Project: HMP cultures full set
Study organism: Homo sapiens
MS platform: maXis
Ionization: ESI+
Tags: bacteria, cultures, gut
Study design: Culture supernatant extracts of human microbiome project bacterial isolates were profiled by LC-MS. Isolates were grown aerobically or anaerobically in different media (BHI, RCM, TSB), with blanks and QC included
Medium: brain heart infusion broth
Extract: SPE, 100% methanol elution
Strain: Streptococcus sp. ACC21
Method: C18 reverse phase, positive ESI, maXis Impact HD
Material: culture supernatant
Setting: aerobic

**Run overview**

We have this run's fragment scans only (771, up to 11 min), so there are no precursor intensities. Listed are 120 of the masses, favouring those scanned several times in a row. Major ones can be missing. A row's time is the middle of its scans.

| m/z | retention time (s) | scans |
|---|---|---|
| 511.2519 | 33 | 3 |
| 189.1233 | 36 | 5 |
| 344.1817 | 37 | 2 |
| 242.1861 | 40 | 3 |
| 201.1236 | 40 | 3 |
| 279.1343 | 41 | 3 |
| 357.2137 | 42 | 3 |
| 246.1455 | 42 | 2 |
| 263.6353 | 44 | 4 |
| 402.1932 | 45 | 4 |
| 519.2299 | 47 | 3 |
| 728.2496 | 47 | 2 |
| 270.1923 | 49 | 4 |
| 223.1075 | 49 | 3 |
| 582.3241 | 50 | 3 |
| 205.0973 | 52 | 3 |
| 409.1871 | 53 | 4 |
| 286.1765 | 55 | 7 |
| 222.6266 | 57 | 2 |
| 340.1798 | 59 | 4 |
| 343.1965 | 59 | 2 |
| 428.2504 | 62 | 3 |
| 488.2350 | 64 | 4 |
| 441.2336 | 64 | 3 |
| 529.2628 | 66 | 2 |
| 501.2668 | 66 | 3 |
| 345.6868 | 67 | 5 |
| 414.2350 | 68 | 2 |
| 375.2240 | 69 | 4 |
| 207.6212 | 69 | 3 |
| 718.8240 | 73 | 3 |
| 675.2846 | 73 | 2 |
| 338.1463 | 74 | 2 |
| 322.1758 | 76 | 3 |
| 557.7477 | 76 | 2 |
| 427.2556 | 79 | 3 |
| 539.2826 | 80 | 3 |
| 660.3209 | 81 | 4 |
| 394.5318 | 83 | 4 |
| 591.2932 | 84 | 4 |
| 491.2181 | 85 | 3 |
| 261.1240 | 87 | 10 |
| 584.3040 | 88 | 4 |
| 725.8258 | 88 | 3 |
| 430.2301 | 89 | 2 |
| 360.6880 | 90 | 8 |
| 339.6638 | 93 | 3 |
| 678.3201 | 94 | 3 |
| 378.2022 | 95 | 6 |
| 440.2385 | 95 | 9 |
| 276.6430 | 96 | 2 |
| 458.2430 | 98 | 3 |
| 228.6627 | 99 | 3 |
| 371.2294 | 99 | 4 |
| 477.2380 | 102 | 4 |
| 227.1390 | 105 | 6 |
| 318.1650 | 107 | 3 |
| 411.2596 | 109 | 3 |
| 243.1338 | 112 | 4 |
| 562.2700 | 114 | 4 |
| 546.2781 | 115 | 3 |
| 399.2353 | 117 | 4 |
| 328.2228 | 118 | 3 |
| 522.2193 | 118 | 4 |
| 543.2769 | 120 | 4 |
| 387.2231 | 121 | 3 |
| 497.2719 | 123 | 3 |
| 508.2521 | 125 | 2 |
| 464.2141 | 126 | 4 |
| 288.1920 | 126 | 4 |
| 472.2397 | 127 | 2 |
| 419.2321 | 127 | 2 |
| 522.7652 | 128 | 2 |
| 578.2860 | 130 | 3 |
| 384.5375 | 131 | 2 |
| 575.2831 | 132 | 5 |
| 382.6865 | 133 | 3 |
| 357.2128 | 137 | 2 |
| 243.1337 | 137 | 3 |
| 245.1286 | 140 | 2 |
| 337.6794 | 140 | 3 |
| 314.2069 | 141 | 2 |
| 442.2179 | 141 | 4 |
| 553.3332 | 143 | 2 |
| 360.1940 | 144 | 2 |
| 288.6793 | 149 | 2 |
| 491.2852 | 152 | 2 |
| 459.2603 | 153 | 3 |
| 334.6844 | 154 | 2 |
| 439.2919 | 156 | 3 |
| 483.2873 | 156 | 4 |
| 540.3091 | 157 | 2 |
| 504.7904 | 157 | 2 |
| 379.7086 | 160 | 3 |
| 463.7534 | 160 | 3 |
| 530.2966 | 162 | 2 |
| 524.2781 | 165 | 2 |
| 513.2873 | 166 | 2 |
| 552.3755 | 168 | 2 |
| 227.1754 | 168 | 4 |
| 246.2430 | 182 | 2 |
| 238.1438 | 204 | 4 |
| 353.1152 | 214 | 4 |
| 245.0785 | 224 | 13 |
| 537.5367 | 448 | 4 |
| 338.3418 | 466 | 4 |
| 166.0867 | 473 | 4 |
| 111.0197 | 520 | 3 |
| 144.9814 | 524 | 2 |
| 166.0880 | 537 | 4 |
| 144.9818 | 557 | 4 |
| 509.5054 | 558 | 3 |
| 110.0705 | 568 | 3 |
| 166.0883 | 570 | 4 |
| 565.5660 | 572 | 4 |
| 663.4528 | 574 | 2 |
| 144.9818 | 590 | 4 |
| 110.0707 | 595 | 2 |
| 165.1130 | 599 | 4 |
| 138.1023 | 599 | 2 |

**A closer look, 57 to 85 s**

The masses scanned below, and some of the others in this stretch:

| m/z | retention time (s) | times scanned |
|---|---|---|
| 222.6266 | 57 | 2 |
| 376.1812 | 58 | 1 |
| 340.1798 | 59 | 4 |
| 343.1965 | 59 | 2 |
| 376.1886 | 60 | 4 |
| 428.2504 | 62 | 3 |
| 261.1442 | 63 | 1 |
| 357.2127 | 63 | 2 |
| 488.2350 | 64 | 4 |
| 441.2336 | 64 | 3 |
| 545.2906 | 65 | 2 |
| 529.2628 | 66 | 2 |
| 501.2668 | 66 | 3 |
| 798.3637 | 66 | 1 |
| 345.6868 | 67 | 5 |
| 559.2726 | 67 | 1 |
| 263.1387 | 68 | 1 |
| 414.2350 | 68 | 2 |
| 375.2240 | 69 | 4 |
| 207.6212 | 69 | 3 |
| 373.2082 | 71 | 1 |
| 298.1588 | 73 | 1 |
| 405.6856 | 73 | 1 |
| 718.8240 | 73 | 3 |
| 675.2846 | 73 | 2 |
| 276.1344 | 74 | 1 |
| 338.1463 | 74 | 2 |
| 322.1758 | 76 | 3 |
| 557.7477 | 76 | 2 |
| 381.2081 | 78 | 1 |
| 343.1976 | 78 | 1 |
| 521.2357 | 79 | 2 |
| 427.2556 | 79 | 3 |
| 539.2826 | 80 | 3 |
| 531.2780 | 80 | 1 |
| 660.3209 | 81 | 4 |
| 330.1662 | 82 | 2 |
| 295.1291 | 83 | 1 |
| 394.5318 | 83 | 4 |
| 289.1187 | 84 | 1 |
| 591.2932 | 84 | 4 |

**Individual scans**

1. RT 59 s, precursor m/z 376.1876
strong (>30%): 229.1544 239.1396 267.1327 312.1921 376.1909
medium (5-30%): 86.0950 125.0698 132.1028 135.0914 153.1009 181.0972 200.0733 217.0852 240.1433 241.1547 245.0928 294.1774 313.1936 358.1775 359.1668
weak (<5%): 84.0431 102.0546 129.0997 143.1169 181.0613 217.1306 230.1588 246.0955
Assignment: Ion C16H30N3O5S+, likely [M+H]+ of C16H29N3O5S; structure open.
Fragment ions: 84.0431 C4H6NO+ | 86.0950 C5H12N+ | 102.0546 C4H8NO2+ | 125.0698 C6H9N2O+ | 132.1028 C6H14NO2+ | 135.0914 C8H11N2+ | 143.1169 C7H15N2O+ | 153.1009 C8H13N2O+ | 181.0613 C8H9N2O3+ | 181.0972 C9H13N2O2+ | 200.0733 C9H14NO2S+ | 217.0852 C13H13O3+ | 229.1544 C11H21N2O3+ | 239.1396 C12H19N2O3+ | 241.1547 C12H21N2O3+ | 245.0928 C10H17N2O3S+ | 267.1327 C13H19N2O4+ | 358.1775 C16H28N3O4S+ loss of H2O | 376.1909 C16H30N3O5S+ (precursor)

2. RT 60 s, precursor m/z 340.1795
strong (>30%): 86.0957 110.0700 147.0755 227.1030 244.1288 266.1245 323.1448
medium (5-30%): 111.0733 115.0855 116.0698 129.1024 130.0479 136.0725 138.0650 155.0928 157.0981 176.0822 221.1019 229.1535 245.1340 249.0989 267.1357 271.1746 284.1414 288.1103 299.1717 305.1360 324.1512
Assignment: [M+H]+ of C18H21N5O2; probably Alogliptin, Cn1c(=O)cc(N2CCCC(N)C2)n(Cc2ccccc2C#N)c1=O or a near isomer. This scan alone may not settle the call.
Structure candidates for C18H21N5O2 [M+H]+, most likely first: Alogliptin, Cn1c(=O)cc(N2CCCC(N)C2)n(Cc2ccccc2C#N)c1=O (35%) | other (65%)
Fragment ions: 86.0957 C5H12N+ | 110.0700 C5H8N3+ | 115.0855 C5H11N2O+ | 116.0698 C5H10NO2+ | 129.1024 C6H13N2O+ | 138.0650 C6H8N3O+ | 155.0928 C6H11N4O+ | 176.0822 C9H10N3O+ | 221.1019 C10H13N4O2+ | 227.1030 C13H13N3O+• | 249.0989 C14H11N5+•

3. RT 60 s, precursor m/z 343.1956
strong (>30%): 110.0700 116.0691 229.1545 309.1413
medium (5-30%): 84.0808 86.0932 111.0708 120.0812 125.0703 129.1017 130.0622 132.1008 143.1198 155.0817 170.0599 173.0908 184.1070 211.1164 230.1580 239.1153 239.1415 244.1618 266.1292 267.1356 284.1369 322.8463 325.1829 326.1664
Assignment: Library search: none. Tentative formulas, best first: C15H27N4O5+ 0.41. Mass differences fit H2O to 325.1829. Small ions: 116.0691 C5H10NO2+, 84.0808 C5H10N+. Commonly read as 84.0808 (lysine or pipecolate immonium), though other structures fit.

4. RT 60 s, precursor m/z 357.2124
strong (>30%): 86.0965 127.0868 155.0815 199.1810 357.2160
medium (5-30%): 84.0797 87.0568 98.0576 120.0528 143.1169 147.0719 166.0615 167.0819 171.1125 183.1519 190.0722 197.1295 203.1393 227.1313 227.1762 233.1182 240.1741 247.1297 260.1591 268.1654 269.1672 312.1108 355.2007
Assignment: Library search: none. Tentative formulas, best first: C16H29N4O5+ 0.08. Small ions: 127.0868 C6H11N2O+, 86.0965 C5H12N+, 84.0797 C5H10N+. Commonly read as 86.0965 (leucine or isoleucine immonium), though other structures fit.

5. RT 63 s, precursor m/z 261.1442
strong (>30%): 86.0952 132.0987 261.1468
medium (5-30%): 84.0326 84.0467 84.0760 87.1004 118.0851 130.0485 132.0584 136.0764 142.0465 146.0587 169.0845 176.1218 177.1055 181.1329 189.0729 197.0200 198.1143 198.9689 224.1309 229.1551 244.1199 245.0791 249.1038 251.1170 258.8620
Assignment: [M+H]+ of C11H20N2O5; probably gamma-Glutamylleucine, CC(C)CC(NC(=O)CCC(N)C(=O)O)C(=O)O or a near isomer.

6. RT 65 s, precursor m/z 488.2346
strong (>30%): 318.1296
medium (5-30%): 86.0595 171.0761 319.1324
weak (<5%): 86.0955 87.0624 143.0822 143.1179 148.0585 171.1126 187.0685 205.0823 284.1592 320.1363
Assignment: Tentatively CC(C)CC(NC(=O)CN)C(=O)N1CC(O)CC1C(=O)NCC(=O)NC(CCC(=O)O)C(=O)O or a related isomer (C20H33N5O9, [M+H]+). This scan alone may not settle the call.
Structure candidates for C20H33N5O9 [M+H]+, most likely first: CC(C)CC(NC(=O)CN)C(=O)N1CC(O)CC1C(=O)NCC(=O)NC(CCC(=O)O)C(=O)O (37%) | CCC(C)C(NC(=O)CN)C(=O)N1CC(O)CC1C(=O)NCC(=O)NC(CCC(=O)O)C(=O)O (in silico) (4%) | other (59%)
Fragment ions: 86.0595 C4H8NO+ | 143.1179 C7H15N2O+ | 171.0761 C7H11N2O3+ | 318.1296 C12H20N3O7+

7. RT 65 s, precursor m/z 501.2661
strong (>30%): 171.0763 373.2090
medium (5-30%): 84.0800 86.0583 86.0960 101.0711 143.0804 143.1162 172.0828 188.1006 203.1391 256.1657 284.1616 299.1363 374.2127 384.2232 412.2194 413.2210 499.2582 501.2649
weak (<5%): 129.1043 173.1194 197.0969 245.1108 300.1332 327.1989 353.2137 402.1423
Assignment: Ion C21H37N6O8+, likely [M+H]+ of C21H36N6O8; structure open.
Fragment ions: 84.0800 C5H10N+ | 86.0960 C5H12N+ | 101.0711 C4H9N2O+ | 143.0804 C6H11N2O2+ | 171.0763 C7H11N2O3+ | 172.0828 C5H10N5O2+ | 197.0969 C14H13O+ | 203.1391 C9H19N2O3+ | 256.1657 C12H22N3O3+ | 373.2090 C16H29N4O6+ | 384.2232 C17H30N5O5+ | 412.2194 C18H30N5O6+ loss of C3H7NO2

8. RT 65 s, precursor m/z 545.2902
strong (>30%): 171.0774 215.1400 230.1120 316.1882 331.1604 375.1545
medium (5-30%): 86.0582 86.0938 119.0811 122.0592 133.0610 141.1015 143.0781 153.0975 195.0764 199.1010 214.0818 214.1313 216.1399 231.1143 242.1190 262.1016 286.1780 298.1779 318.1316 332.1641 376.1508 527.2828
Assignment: Ion C23H41N6O9+, likely [M+H]+ of C23H40N6O9; structure open.
Fragment ions: 119.0811 C4H11N2O2+ | 122.0592 C7H8NO+ | 133.0610 C4H9N2O3+ | 141.1015 C7H13N2O+ | 171.0774 C10H9N3+• | 195.0764 C9H11N2O3+ | 214.0818 C8H12N3O4+ | 215.1400 C10H19N2O3+ | 230.1120 C9H16N3O4+ | 262.1016 C9H16N3O6+ | 318.1316 C14H22O8+• | 331.1604 C13H23N4O6+ | 527.2828 C23H39N6O8+ loss of H2O

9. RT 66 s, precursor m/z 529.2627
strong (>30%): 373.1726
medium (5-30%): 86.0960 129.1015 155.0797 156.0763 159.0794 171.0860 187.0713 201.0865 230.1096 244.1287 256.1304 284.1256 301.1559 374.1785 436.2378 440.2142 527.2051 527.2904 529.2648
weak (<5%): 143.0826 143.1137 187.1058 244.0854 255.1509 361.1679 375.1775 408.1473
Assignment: Ion C22H37N6O9+, likely [M+H]+ of C22H36N6O9; structure open. This scan alone may not settle the call.
Structure candidates for C22H36N6O9 [M+H]+, most likely first: CC(NC(=O)C1CCCN1C(=O)CNC(=O)C(NC(=O)C(CCC(=O)O)NC(=O)CN)C(C)C)C(=O)O (in silico) (10%) | other (90%)
Fragment ions: 86.0960 C5H12N+ | 129.1015 C6H13N2O+ | 155.0797 C5H9N5O+• | 156.0763 C6H10N3O2+ | 159.0794 C11H11O+ | 171.0860 C6H11N4O2+ | 244.1287 C10H18N3O4+ | 436.2378 C17H34N5O8+ loss of C5H3NO | 440.2142 C19H30N5O7+ loss of C3H7NO2 | 529.2648 C22H37N6O9+ (precursor)

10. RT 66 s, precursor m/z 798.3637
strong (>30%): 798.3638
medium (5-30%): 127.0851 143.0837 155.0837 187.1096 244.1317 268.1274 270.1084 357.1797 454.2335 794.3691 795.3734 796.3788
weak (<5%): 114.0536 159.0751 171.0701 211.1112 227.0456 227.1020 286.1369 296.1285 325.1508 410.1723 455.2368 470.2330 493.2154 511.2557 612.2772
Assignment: Ion C33H52N9O14+, likely [M+H]+ of C33H51N9O14; structure open. This scan alone may not settle the call.
Fragment ions: 159.0751 C6H11N2O3+ | 187.1096 C11H13N3+• | 211.1112 C15H15O+ | 227.0456 C12H7N2O3+ | 798.3638 C33H52N9O14+ (precursor)

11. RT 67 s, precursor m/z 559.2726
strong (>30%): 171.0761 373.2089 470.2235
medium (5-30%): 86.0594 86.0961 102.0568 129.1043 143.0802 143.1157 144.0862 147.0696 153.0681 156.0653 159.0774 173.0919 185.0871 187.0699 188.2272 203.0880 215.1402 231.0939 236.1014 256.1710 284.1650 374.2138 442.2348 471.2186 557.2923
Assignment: Ion C23H39N6O10+, likely [M+H]+ of C23H38N6O10; structure open. This scan alone may not settle the call.
Fragment ions: 86.0594 C4H8NO+ | 86.0961 C5H12N+ | 143.0802 C6H11N2O2+ | 156.0653 C7H10NO3+ | 171.0761 C7H11N2O3+ | 173.0919 C7H13N2O3+ | 187.0699 C7H11N2O4+ | 231.0939 C4H15N4O7+ | 236.1014 C11H14N3O3+ | 284.1650 C18H22NO2+ | 442.2348 C17H36N3O10+ | 470.2235 C20H32N5O8+ loss of C3H7NO2 | 471.2186 C19H31N6O8+ loss of C4H8O2

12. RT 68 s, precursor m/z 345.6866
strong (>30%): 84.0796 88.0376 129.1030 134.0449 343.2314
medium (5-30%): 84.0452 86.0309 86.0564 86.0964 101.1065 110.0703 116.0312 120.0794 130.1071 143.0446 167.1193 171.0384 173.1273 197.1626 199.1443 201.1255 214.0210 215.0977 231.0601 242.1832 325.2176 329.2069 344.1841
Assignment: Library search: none. No confident formula. Small ions: 129.1030 C6H13N2O+, 101.1065 C5H13N2+, 86.0964 C5H12N+, 84.0796 C5H10N+, 84.0452 C4H6NO+. Commonly read as 86.0964 (leucine or isoleucine immonium), 84.0796 (lysine or pipecolate immonium), 84.0452 (glutamate or glutamine fragment), though other structures fit.

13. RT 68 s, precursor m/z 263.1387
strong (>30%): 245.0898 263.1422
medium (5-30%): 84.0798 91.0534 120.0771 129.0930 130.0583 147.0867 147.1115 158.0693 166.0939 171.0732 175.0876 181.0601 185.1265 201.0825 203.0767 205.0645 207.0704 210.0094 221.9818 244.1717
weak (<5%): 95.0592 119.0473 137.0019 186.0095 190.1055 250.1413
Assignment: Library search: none. No confident formula. Small ions: 84.0798 C5H10N+.

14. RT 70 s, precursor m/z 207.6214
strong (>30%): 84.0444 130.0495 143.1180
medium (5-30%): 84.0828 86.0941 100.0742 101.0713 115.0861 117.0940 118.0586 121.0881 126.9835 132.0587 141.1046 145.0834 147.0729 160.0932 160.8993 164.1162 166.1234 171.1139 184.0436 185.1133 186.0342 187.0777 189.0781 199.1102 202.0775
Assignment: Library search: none. No confident formula.

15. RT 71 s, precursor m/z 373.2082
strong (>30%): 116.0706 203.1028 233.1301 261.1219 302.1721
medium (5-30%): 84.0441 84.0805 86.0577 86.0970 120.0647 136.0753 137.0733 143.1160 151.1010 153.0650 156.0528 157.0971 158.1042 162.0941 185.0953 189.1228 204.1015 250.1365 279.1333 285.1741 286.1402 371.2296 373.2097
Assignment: Ion C16H29N4O6+, likely [M+H]+ of C16H28N4O6; structure open. This scan alone may not settle the call.
Structure candidates for C16H28N4O6 [M+H]+, most likely first: CC(C)CC(NC(=O)CNC(=O)C1CC(O)CN1C(=O)C(C)N)C(=O)O (in silico) (10%) | other (90%)
Fragment ions: 84.0441 C4H6NO+ | 84.0805 C5H10N+ | 86.0970 C5H12N+ | 116.0706 C5H10NO2+ | 120.0647 C4H10NO3+ | 136.0753 C8H10NO+ | 153.0650 C7H9N2O2+ | 157.0971 C7H13N2O2+ | 185.0953 C13H13O+ | 189.1228 C8H17N2O3+ | 203.1028 C8H15N2O4+ | 204.1015 C12H14NO2+ | 261.1219 C14H17N2O3+ | 279.1333 C14H19N2O4+ | 285.1741 C9H25N4O6+ loss of C7H4 | 373.2097 C16H29N4O6+ (precursor)

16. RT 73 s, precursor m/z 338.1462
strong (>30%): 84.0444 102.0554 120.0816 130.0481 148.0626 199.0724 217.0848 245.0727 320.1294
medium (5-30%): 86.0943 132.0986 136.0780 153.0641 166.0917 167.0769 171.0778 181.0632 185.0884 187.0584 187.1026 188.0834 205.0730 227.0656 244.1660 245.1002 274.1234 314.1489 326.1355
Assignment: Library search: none. No confident formula. Small ions: 102.0554 C4H8NO2+, 84.0444 C4H6NO+. Commonly read as 84.0444 (glutamate or glutamine fragment), though other structures fit.

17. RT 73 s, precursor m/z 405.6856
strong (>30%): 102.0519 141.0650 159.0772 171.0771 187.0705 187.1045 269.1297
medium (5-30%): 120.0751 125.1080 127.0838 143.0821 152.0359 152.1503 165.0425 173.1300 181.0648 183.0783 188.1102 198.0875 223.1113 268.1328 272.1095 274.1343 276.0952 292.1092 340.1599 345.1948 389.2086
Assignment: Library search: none. No confident formula. Small ions: 141.0650 C6H9N2O2+, 125.1080 C7H13N2+.

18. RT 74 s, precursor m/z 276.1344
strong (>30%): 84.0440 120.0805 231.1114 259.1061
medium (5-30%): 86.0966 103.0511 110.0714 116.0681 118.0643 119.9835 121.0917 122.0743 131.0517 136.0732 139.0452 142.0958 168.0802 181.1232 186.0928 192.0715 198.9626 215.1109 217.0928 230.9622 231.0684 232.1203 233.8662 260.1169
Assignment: Ion C14H18N3O3+, likely [M+H]+ of C14H17N3O3; structure open. This scan alone may not settle the call.
Fragment ions: 84.0440 C4H6NO+ | 86.0966 C5H12N+ | 103.0511 C3H7N2O2+ | 110.0714 C5H8N3+ | 118.0643 C8H8N+ | 168.0802 C12H10N+ | 231.1114 C13H15N2O2+ loss of CH3NO | 232.1203 C13H16N2O2+• | 259.1061 C14H15N2O3+ loss of NH3

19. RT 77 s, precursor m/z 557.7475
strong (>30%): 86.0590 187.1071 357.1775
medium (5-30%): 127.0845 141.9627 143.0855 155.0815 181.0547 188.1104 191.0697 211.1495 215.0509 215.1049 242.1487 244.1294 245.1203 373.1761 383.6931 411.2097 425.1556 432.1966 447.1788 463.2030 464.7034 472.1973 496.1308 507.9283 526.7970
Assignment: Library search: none. No confident formula. Small ions: 143.0855 C11H11+, 86.0590 C4H8NO+.

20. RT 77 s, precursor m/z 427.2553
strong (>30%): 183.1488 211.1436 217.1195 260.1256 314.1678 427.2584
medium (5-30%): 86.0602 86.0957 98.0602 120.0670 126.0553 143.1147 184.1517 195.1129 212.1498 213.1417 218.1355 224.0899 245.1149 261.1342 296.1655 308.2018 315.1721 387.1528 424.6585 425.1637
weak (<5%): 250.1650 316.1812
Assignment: Ion C20H35N4O6+, likely [M+H]+ of C20H34N4O6; structure open.
Fragment ions: 86.0602 C4H8NO+ | 86.0957 C5H12N+ | 98.0602 C5H8NO+ | 126.0553 C6H8NO2+ | 183.1488 C10H19N2O+ | 195.1129 C10H15N2O2+ | 211.1436 C11H19N2O2+ | 217.1195 C12H15N3O+• | 250.1650 C11H24NO5+ | 261.1342 C12H21O6+ | 296.1655 C19H22NO2+ | 314.1678 C14H24N3O5+ | 427.2584 C20H35N4O6+ (precursor)

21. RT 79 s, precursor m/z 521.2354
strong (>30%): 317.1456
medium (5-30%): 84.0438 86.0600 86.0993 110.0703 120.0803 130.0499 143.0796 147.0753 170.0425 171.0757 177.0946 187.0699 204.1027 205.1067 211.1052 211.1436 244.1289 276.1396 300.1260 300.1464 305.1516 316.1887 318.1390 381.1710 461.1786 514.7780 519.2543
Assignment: Best ion formula, uncertain: C28H33N4O6+. This scan alone may not settle the call.
Fragment ions: 84.0438 C4H6NO+ | 86.0600 C4H8NO+ | 110.0703 C5H8N3+ | 130.0499 C5H8NO3+ | 147.0753 C5H11N2O3+ | 170.0425 C5H6N4O3+• | 171.0757 C7H11N2O3+ | 187.0699 C7H11N2O4+ | 204.1027 C12H14NO2+ | 211.1436 C11H19N2O2+ | 244.1289 C10H18N3O4+ | 276.1396 C19H18NO+ | 305.1516 C21H21O2+ | 316.1887 C19H26NO3+ | 317.1456 C12H21N4O6+ | 318.1390 C25H18+• | 461.1786 C25H25N4O5+ loss of C3H8O

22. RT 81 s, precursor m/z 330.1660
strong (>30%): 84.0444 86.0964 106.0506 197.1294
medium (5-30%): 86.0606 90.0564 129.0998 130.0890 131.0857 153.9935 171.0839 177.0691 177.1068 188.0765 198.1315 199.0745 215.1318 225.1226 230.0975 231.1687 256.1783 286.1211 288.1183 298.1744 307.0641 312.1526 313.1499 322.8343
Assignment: Ion C14H24N3O6+, likely [M+H]+ of C14H23N3O6; structure open.
Fragment ions: 84.0444 C4H6NO+ | 86.0606 C4H8NO+ | 86.0964 C5H12N+ | 106.0506 C3H8NO3+ | 131.0857 C10H11+ | 197.1294 C10H17N2O2+ | 199.0745 C13H11O2+ | 225.1226 C11H17N2O3+ | 231.1687 C11H23N2O3+ loss of C3HNO3 | 288.1183 C11H18N3O6+ loss of C3H6 | 312.1526 C14H22N3O5+ loss of H2O

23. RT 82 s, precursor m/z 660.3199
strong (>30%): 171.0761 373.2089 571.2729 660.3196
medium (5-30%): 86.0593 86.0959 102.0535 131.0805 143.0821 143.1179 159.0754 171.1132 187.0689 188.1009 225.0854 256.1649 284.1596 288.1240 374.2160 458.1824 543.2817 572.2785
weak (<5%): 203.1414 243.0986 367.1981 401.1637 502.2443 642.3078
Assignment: Best ion formula, uncertain: C27H46N7O12+.
Fragment ions: 86.0593 C4H8NO+ | 86.0959 C5H12N+ | 131.0805 C5H11N2O2+ | 143.0821 C6H11N2O2+ | 143.1179 C7H15N2O+ | 159.0754 C6H11N2O3+ | 171.0761 C7H11N2O3+ | 171.1132 C8H15N2O2+ | 225.0854 C10H13N2O4+ | 256.1649 C12H22N3O3+ | 502.2443 C16H36N7O11+ | 543.2817 C21H43N4O12+ | 571.2729 C24H39N6O10+ loss of C3H7NO2 | 660.3196 C27H46N7O12+ (precursor)

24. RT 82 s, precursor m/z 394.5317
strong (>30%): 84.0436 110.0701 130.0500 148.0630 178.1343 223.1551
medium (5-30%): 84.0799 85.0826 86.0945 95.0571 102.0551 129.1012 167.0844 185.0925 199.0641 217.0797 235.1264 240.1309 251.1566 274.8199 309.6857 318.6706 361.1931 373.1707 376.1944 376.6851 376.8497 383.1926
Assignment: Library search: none. No confident formula. Small ions: 130.0500 C5H8NO3+, 102.0551 C4H8NO2+, 84.0799 C5H10N+. Commonly read as 84.0799 (lysine or pipecolate immonium), though other structures fit.

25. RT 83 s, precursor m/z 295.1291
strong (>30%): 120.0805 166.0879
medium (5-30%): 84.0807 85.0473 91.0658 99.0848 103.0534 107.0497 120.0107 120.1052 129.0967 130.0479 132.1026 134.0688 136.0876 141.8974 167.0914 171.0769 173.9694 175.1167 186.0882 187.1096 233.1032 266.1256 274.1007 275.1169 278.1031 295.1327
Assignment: [M+H]+ of C14H18N2O5; best candidate, uncertain: Glutamylphenylalanine, NC(CCC(=O)NC(Cc1ccccc1)C(=O)O)C(=O)O.

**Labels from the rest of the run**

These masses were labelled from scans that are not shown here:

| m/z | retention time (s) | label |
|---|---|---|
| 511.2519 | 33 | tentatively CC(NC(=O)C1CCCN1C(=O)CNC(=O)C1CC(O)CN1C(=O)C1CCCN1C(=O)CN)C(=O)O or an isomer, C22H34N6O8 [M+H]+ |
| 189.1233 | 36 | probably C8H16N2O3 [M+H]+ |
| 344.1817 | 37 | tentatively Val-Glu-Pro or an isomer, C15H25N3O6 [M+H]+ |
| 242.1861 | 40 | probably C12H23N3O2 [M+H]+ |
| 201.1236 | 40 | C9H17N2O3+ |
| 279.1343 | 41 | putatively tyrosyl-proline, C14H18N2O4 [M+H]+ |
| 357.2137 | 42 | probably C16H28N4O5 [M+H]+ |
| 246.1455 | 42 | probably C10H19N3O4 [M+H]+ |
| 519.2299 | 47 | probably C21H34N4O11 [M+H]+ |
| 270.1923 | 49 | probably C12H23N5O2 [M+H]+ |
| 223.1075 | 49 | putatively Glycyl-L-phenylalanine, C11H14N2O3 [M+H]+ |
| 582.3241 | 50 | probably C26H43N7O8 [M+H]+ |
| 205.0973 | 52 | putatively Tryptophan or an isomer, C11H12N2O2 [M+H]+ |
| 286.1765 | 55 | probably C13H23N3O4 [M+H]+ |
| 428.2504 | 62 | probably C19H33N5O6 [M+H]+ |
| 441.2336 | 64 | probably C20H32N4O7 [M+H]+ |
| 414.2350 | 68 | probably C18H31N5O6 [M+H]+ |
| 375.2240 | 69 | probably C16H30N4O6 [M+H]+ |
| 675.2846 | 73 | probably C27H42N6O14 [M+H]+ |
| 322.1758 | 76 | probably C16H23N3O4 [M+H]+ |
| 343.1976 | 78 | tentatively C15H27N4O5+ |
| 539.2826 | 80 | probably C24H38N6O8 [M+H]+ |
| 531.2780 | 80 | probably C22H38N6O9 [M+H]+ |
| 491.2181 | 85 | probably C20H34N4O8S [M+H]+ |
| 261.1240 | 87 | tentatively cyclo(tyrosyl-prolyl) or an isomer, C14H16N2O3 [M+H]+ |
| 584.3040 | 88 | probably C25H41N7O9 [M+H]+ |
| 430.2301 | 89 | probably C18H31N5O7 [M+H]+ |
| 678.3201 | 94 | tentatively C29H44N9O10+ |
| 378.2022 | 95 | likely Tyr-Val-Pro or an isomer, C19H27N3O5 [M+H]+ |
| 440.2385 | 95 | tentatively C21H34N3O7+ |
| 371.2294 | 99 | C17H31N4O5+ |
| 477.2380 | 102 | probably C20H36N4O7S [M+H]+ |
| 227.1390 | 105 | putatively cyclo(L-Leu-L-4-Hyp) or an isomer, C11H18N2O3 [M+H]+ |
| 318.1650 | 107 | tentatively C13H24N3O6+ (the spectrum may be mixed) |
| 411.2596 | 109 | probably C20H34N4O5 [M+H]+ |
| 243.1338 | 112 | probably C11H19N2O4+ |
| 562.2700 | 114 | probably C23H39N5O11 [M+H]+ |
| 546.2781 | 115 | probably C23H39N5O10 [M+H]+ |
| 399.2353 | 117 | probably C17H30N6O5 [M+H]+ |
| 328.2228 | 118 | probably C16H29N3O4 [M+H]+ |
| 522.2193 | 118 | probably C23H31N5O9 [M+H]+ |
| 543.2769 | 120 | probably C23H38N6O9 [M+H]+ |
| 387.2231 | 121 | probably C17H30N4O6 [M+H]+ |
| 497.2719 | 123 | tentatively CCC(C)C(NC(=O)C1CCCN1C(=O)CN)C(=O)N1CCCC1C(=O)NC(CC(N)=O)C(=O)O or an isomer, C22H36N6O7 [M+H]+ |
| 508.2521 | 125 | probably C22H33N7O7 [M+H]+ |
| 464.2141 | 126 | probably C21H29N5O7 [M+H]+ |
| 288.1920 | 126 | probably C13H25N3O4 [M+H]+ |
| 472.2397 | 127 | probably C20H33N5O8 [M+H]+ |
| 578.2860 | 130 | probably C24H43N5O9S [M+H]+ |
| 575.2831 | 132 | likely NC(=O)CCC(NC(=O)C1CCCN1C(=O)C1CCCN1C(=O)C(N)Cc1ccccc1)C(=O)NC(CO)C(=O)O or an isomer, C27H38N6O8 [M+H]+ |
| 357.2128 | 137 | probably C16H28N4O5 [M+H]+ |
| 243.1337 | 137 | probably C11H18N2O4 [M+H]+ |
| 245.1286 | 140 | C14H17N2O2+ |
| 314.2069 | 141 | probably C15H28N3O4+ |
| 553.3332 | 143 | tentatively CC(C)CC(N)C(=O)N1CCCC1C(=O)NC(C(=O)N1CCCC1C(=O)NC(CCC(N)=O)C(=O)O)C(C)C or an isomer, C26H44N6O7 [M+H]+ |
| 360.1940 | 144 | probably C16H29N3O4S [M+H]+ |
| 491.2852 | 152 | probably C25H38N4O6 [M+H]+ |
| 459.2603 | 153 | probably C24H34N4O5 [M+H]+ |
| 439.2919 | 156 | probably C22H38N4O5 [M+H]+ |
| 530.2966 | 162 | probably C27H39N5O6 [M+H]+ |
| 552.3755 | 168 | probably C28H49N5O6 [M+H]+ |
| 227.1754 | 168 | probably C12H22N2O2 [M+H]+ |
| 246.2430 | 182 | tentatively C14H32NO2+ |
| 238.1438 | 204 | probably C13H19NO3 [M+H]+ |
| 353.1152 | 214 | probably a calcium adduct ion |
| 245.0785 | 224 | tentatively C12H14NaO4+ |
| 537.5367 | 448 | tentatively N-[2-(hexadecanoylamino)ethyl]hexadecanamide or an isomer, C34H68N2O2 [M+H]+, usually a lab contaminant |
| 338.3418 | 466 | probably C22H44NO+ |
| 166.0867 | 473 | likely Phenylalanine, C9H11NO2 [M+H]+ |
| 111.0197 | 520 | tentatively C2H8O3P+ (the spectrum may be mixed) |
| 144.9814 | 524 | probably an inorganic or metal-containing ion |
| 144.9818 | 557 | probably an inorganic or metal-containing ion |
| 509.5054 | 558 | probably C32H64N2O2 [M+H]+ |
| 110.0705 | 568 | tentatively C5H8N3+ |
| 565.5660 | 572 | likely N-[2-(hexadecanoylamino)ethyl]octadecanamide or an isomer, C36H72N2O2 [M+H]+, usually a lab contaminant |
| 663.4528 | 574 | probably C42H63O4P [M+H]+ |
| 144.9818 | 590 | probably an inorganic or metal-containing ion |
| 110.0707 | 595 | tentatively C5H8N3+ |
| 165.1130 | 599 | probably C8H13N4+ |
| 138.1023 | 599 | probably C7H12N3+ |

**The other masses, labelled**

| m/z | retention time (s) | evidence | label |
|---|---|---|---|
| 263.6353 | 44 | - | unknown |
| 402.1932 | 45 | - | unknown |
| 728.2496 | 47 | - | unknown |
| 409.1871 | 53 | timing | probably [2M+H]+ of the molecule that gives 205.0973 (putatively Tryptophan or an isomer) |
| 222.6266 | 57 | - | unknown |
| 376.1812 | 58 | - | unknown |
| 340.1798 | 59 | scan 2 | likely Alogliptin or an isomer, C18H21N5O2 [M+H]+ |
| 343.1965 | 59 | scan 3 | unknown |
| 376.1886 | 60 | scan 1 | probably C16H29N3O5S [M+H]+ |
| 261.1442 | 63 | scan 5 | likely gamma-Glutamylleucine or an isomer, C11H20N2O5 [M+H]+ |
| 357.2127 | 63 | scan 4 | unknown |
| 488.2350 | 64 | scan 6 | tentatively CC(C)CC(NC(=O)CN)C(=O)N1CC(O)CC1C(=O)NCC(=O)NC(CCC(=O)O)C(=O)O or an isomer, C20H33N5O9 [M+H]+ |
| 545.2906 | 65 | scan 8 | probably C23H40N6O9 [M+H]+ |
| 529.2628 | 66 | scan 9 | probably C22H36N6O9 [M+H]+ |
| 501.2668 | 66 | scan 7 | probably C21H36N6O8 [M+H]+ |
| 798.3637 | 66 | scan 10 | probably C33H51N9O14 [M+H]+ |
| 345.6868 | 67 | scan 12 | unknown |
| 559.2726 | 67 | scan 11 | probably C23H38N6O10 [M+H]+ |
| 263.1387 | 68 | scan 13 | unknown |
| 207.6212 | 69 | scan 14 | unknown |
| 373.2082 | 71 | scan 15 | probably C16H28N4O6 [M+H]+ |
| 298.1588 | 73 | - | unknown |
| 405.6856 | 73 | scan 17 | unknown |
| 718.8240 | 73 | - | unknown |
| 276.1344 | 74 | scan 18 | probably C14H17N3O3 [M+H]+ |
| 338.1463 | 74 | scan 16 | unknown |
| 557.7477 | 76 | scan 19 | unknown |
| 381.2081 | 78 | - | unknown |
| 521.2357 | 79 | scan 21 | tentatively C28H33N4O6+ |
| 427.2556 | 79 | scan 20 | probably C20H34N4O6 [M+H]+ |
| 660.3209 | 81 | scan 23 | tentatively C27H46N7O12+ |
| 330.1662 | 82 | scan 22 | probably C14H23N3O6 [M+H]+ |
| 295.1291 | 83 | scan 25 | tentatively Glutamylphenylalanine, C14H18N2O5 [M+H]+ |
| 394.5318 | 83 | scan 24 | unknown |
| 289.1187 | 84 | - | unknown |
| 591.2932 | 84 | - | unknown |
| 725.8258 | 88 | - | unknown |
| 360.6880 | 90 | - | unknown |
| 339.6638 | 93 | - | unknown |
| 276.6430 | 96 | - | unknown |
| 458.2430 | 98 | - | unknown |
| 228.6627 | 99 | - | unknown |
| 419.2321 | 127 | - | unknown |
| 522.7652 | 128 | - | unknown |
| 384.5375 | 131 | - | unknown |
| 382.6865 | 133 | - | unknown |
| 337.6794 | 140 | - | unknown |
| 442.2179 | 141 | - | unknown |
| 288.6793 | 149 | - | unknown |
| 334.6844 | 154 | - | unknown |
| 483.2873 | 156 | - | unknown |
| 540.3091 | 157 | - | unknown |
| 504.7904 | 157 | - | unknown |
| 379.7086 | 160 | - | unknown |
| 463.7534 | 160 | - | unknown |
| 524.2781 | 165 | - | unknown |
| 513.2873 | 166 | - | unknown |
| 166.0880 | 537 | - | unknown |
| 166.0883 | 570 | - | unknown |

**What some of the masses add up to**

- At 52 s, 2 masses probably come from one molecule, putatively Tryptophan or an isomer (C11H12N2O2): 205.0973 [M+H]+ and 409.1871 [2M+H]+.